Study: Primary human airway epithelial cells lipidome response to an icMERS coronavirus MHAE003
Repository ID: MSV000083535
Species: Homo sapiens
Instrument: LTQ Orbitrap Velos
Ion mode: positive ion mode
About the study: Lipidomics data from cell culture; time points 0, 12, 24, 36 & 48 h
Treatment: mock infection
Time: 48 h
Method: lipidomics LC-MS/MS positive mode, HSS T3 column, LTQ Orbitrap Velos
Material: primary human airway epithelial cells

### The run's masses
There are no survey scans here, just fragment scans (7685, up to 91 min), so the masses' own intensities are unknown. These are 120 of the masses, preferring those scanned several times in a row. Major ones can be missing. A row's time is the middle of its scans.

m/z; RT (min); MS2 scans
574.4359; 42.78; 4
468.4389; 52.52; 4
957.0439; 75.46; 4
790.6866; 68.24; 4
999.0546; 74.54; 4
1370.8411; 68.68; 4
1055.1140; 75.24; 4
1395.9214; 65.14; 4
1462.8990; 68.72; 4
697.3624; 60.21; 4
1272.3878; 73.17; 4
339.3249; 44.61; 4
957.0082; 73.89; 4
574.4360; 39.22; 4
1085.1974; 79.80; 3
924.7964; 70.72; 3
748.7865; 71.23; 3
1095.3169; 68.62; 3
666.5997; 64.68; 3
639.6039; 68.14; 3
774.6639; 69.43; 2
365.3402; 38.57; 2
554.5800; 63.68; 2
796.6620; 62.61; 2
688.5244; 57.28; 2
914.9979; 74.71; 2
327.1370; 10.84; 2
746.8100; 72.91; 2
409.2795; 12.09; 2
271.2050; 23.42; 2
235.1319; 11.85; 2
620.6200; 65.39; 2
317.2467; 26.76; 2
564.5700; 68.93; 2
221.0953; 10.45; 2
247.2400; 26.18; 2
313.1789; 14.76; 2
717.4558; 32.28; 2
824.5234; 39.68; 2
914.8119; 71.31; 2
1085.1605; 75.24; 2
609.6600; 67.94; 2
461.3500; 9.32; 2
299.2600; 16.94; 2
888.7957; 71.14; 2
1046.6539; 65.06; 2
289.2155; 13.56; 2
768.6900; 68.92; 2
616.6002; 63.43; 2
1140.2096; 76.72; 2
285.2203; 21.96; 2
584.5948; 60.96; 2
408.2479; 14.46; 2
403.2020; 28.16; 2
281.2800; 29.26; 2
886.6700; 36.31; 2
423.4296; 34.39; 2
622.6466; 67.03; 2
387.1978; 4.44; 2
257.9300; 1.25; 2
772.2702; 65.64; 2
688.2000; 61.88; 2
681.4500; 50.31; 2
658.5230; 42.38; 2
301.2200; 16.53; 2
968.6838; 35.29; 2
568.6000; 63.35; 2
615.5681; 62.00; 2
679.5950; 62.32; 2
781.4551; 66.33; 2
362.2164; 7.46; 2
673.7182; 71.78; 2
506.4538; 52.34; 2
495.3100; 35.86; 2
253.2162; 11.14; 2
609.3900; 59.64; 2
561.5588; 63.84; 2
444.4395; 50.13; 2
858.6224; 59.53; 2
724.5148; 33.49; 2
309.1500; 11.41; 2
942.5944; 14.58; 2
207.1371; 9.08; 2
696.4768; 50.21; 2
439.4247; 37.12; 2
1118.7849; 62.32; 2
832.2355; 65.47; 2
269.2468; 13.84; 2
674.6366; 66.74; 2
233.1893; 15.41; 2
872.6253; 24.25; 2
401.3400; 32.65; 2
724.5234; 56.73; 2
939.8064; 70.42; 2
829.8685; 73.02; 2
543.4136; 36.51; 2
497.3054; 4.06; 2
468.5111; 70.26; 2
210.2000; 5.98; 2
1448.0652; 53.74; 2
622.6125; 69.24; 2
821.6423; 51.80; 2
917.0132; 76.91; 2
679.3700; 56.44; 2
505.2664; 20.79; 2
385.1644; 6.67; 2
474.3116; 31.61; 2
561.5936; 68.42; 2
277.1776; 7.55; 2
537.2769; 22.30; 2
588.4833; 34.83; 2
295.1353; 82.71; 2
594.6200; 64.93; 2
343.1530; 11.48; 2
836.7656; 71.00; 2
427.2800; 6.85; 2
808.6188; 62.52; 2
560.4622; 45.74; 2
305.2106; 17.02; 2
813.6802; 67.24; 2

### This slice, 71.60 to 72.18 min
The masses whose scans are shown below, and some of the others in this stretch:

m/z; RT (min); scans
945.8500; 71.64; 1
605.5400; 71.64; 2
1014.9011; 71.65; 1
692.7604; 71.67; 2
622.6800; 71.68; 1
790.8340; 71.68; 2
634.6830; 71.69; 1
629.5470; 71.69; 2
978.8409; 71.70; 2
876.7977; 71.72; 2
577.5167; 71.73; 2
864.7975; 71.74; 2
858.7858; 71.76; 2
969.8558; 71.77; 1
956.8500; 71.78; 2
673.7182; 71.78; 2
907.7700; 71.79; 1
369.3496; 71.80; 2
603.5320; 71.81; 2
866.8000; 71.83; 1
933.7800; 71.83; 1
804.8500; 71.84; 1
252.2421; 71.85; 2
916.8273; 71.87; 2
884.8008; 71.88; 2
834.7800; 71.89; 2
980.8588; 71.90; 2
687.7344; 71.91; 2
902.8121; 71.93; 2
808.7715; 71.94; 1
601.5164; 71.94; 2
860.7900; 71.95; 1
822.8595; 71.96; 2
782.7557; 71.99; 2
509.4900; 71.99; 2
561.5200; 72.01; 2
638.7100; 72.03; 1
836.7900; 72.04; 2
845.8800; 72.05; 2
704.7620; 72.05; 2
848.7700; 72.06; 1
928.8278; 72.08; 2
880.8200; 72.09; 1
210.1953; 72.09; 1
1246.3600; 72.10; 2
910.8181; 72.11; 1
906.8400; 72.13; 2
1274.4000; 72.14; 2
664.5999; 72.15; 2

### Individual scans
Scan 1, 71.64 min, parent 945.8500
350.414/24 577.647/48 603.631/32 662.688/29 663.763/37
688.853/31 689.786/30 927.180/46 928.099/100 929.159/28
Tentative composition C59H113N2O6+. Another ion of the same compound would help confirm this.

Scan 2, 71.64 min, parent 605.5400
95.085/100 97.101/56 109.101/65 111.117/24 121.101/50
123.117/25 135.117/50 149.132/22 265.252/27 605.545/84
By mass alone: 149.132 C11H17+, 135.117 C10H15+, 123.117 C9H15+, 121.101 C9H13+, 111.117 C8H15+, 109.101 C8H13+, 97.101 C7H13+, 95.085 C7H11+. Candidate ion formulas, none certain: C39H74O2P+ 0.82. Top candidate: [M+H]+ of C39H73O2P. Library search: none.

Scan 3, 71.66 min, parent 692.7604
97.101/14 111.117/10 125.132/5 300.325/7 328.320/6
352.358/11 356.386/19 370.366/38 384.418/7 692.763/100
Likely inorganic or metal-containing ion. This scan alone may not settle the call.

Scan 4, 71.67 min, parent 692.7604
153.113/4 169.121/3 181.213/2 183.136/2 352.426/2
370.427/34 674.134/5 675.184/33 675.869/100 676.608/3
Likely inorganic or metal-containing ion. This scan alone may not settle the call.

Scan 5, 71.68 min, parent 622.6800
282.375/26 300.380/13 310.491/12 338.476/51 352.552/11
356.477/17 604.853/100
Tentative composition C42H88NO+. This scan alone may not settle the call.

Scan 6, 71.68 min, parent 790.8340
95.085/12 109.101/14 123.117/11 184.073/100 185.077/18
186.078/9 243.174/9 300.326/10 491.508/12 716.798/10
By mass alone: 123.117 C9H15+, 109.101 C8H13+, 95.085 C7H11+. No confident formula. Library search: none.

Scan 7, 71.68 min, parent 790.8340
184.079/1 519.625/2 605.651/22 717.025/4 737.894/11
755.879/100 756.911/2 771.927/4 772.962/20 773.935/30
Tentative composition C53H108NO2+. This scan alone may not settle the call. Some main peaks are unassigned, so the spectrum may be mixed.

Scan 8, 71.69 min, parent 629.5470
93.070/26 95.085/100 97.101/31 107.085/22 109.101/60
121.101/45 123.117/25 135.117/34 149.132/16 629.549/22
Tentative composition C41H73O4+.
Assigned peaks:
  93.070 C7H9+
  95.085 C7H11+
  97.101 C7H13+
  107.085 C8H11+
  109.101 C8H13+
  121.101 C9H13+
  123.117 C9H15+
  135.117 C10H15+
  149.132 C11H17+
  629.549 C41H73O4+ (precursor)

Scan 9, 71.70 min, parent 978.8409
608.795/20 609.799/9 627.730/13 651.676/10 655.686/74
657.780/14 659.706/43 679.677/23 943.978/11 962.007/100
Tentative composition C63H112NO6+.

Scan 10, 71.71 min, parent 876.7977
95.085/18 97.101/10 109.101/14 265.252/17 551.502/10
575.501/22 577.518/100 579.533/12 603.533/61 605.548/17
[M+NH4]+ of TG 52:2, C55H102O6 (rule-based lipid annotation).
Assigned peaks:
  95.085 C7H11+
  97.101 C7H13+
  109.101 C8H13+
  265.252 C18H33O+
  551.502 C35H67O4+
  575.501 C37H67O4+
  577.518 C37H69O4+
  579.533 C37H71O4+
  603.533 C39H71O4+
  605.548 C39H73O4+

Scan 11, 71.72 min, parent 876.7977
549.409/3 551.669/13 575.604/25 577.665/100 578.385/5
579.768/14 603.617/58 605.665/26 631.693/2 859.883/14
Tentative composition C55H106NO6+.

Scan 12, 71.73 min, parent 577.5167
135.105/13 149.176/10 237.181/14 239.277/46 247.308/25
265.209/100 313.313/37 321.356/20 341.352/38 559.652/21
Composition C37H69O4+; not identified further. This scan alone may not settle the call.

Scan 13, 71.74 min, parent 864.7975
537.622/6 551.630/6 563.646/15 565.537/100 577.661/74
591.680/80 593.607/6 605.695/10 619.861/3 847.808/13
Tentative composition C54H106NO6+.
Assigned peaks:
  563.646 C40H83+
  577.661 C41H85+
  591.680 C42H87+
  605.695 C43H89+

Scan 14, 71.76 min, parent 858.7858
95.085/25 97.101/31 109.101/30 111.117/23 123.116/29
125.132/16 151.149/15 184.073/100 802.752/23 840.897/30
By mass alone: 151.149 C11H19+, 125.132 C9H17+, 123.116 C9H15+, 111.117 C8H15+, 109.101 C8H13+, 97.101 C7H13+, 95.085 C7H11+. No confident formula. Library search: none.

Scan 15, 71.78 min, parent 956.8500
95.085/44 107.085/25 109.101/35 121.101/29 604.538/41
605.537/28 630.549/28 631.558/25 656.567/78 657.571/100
Tentative composition C61H112NO6+. What was isolated is the M+2 isotope of that ion.

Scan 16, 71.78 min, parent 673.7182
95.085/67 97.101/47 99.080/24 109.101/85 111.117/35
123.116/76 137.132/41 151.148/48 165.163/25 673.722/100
Candidate ion formulas, none certain: C47H93O+ 0.55. Top candidate: [M+H]+ of C47H92O. Under C47H93O+: assigned ions: 165.163 C12H21+, 151.148 C11H19+, 137.132 C10H17+, 123.116 C9H15+, 111.117 C8H15+, 109.101 C8H13+, 99.080 C6H11O+, 97.101 C7H13+, 95.085 C7H11+. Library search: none.

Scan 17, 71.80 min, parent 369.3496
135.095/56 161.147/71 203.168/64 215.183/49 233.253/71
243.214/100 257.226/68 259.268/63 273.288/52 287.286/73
Composition C27H45+; not identified further. This scan alone may not settle the call. Some main peaks are unassigned, so the spectrum may be mixed.

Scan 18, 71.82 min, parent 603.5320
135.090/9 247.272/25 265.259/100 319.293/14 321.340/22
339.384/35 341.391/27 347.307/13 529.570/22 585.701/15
Composition C39H71O4+; not identified further. This scan alone may not settle the call. Some main peaks are unassigned, so the spectrum may be mixed.

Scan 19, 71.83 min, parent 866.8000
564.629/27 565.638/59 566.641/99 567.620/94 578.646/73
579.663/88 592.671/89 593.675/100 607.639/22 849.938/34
Tentative composition C54H106NO6+. What was isolated is the M+2 isotope of that ion.

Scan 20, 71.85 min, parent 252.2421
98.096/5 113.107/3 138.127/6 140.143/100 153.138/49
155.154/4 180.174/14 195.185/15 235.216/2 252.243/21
Likely formula C15H29N3 ([M+H]+, ion C15H30N3+).
Assigned peaks:
  98.096 C6H12N+
  138.127 C9H16N+
  140.143 C9H18N+
  153.138 C9H17N2+ (C6H13N lost)
  180.174 C12H22N+ (C3H8N2 lost)
  195.185 C12H23N2+ (C3H7N lost)
  252.243 C15H30N3+ (precursor)

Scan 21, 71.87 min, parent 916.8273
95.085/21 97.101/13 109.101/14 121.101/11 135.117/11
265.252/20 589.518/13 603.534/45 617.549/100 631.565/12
[M+NH4]+ of TG 55:3, C58H106O6 (rule-based lipid annotation). Only the total of carbons and double bonds is known.
Assigned peaks:
  95.085 C7H11+
  97.101 C7H13+
  109.101 C8H13+
  121.101 C9H13+
  135.117 C10H15+
  265.252 C18H33O+
  589.518 C38H69O4+
  603.534 C39H71O4+
  617.549 C40H73O4+
  631.565 C41H75O4+

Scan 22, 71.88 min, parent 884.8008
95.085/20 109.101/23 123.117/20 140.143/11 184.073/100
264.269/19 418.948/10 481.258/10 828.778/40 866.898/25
By mass alone: 140.143 C9H18N+, 123.117 C9H15+, 109.101 C8H13+, 95.085 C7H11+. No confident formula. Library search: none.

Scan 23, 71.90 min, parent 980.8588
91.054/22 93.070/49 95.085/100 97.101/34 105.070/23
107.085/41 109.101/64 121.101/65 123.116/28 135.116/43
Tentative composition C63H114NO6+.
Assigned peaks:
  91.054 C7H7+
  93.070 C7H9+
  95.085 C7H11+
  97.101 C7H13+
  105.070 C8H9+
  107.085 C8H11+
  109.101 C8H13+
  121.101 C9H13+
  123.116 C9H15+
  135.116 C10H15+

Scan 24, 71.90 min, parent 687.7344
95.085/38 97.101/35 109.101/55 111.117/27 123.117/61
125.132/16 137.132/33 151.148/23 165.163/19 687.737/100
By mass alone: 165.163 C12H21+, 151.148 C11H19+, 137.132 C10H17+, 125.132 C9H17+, 123.117 C9H15+, 111.117 C8H15+, 109.101 C8H13+, 97.101 C7H13+, 95.085 C7H11+. Candidate ion formulas, none certain: C48H95O+ 0.47. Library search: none.

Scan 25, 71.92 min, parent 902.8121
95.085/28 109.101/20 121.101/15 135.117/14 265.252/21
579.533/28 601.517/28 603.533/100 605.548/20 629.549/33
[M+NH4]+ of TG 54:3, C57H104O6 (rule-based lipid annotation).
Assigned peaks:
  95.085 C7H11+
  109.101 C8H13+
  121.101 C9H13+
  135.117 C10H15+
  265.252 C18H33O+
  579.533 C37H71O4+
  601.517 C39H69O4+
  603.533 C39H71O4+
  605.548 C39H73O4+
  629.549 C41H73O4+

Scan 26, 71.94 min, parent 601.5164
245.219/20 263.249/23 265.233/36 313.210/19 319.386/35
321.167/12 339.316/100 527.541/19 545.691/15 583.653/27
Tentative composition C39H69O4+. This scan alone may not settle the call. Some main peaks are unassigned, so the spectrum may be mixed.

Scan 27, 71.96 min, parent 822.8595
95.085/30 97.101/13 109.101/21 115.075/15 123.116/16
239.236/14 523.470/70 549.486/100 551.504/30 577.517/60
By mass alone: 123.116 C9H15+, 109.101 C8H13+, 97.101 C7H13+, 95.085 C7H11+. No confident formula. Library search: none.

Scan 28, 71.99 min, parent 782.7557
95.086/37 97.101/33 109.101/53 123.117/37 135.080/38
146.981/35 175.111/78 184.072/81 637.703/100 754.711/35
By mass alone: 123.117 C9H15+, 109.101 C8H13+, 97.101 C7H13+, 95.086 C7H11+. No confident formula. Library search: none.

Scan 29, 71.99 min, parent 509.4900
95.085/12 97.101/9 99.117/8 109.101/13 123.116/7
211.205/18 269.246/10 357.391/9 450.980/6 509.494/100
Tentative composition C33H65O3+.
Assigned peaks:
  95.085 C7H11+
  97.101 C7H13+
  99.117 C7H15+
  109.101 C8H13+
  123.116 C9H15+
  211.205 C14H27O+
  269.246 C17H33O2+
  509.494 C33H65O3+ (precursor)

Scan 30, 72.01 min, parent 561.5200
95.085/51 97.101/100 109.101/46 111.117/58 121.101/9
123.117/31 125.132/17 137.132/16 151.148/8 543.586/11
Candidate ion formulas, none certain: C37H69O3+ 0.68. Under C37H69O3+: peaks explained: 151.148 C11H19+, 137.132 C10H17+, 125.132 C9H17+, 123.117 C9H15+, 121.101 C9H13+, 111.117 C8H15+, 109.101 C8H13+, 97.101 C7H13+, 95.085 C7H11+. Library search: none.

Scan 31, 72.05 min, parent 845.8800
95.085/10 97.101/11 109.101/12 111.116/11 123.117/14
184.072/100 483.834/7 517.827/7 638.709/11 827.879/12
By mass alone: 123.117 C9H15+, 111.116 C8H15+, 109.101 C8H13+, 97.101 C7H13+, 95.085 C7H11+. No confident formula. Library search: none.

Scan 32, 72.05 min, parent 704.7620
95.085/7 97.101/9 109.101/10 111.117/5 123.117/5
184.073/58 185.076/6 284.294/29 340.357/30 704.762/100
By mass alone: 123.117 C9H15+, 111.117 C8H15+, 109.101 C8H13+, 97.101 C7H13+, 95.085 C7H11+. No confident formula. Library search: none.

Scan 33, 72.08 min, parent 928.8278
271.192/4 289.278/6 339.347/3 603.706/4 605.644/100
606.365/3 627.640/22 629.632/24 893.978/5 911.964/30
Composition C59H110NO6+; not identified further. Likely class: Glycerolipids. This scan alone may not settle the call.
Assigned peaks:
  627.640 C44H83O+

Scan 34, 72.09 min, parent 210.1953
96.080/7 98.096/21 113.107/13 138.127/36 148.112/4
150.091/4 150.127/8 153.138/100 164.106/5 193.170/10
Likely formula C12H23N3 ([M+H]+, ion C12H24N3+).
Assigned peaks:
  96.080 C6H10N+
  98.096 C6H12N+
  113.107 C6H13N2+ (C6H11N lost)
  138.127 C9H16N+ (C3H8N2 lost)
  150.127 C10H16N+ (C2H8N2 lost)
  153.138 C9H17N2+ (C3H7N lost)
  193.170 C12H21N2+ (NH3 lost)

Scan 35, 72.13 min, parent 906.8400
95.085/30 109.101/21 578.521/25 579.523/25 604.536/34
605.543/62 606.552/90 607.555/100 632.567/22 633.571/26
Tentative composition C57H112NO6+. This scan alone may not settle the call.

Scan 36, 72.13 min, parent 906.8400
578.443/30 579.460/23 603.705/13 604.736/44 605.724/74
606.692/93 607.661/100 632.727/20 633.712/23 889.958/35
Tentative composition C57H112NO6+. This scan alone may not settle the call.

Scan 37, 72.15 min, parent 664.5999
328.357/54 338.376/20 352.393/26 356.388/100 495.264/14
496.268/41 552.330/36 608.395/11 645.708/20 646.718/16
Likely inorganic or metal-containing ion. This scan alone may not settle the call.

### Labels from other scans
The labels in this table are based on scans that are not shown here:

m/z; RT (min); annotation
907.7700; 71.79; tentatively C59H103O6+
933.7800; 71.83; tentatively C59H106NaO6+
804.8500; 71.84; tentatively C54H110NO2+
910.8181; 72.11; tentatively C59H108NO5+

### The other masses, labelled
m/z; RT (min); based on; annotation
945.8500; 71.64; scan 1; tentatively C59H113N2O6+
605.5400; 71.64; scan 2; unassigned
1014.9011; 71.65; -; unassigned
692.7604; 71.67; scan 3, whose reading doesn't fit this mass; unassigned
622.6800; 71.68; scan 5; tentatively C42H88NO+
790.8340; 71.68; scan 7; tentatively C53H108NO2+ (the spectrum may be mixed)
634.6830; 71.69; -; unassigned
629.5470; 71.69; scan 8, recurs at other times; tentatively C41H73O4+ (perhaps background, or a peak's tail)
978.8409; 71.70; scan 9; tentatively C63H112NO6+
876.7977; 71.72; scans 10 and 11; TG 52:2, C55H102O6 [M+NH4]+
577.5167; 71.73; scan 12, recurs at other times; probably C37H69O4+ (perhaps background, or a peak's tail)
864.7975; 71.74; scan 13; tentatively C54H106NO6+
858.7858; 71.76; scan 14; unassigned
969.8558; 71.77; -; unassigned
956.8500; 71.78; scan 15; perhaps an isotope peak of C61H112NO6+
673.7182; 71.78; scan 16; unassigned
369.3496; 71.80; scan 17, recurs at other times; probably C27H45+ (the spectrum may be mixed) (perhaps background, or a peak's tail)
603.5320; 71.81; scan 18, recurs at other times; probably C39H71O4+ (the spectrum may be mixed) (perhaps background, or a peak's tail)
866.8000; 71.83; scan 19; perhaps an isotope peak of C54H106NO6+
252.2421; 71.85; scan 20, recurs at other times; probably C15H29N3 [M+H]+ (perhaps background, or a peak's tail)
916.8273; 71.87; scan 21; TG 55:3, C58H106O6 [M+NH4]+
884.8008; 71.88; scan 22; unassigned
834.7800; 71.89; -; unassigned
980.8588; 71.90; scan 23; tentatively C63H114NO6+
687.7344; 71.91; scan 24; unassigned
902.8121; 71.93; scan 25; TG 54:3, C57H104O6 [M+NH4]+
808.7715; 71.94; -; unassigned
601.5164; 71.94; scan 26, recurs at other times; tentatively C39H69O4+ (the spectrum may be mixed) (perhaps background, or a peak's tail)
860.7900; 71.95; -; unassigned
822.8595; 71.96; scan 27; unassigned
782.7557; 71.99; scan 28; unassigned
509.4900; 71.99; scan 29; tentatively C33H65O3+
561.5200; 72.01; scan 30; unassigned
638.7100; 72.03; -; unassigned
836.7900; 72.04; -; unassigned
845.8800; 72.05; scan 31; unassigned
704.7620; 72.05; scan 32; unassigned
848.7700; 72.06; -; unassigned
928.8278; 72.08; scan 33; probably C59H110NO6+
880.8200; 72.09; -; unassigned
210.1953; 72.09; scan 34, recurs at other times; probably C12H23N3 [M+H]+ (perhaps background, or a peak's tail)
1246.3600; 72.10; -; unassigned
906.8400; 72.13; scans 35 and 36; tentatively C57H112NO6+
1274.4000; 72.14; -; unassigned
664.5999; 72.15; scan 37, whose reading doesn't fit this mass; unassigned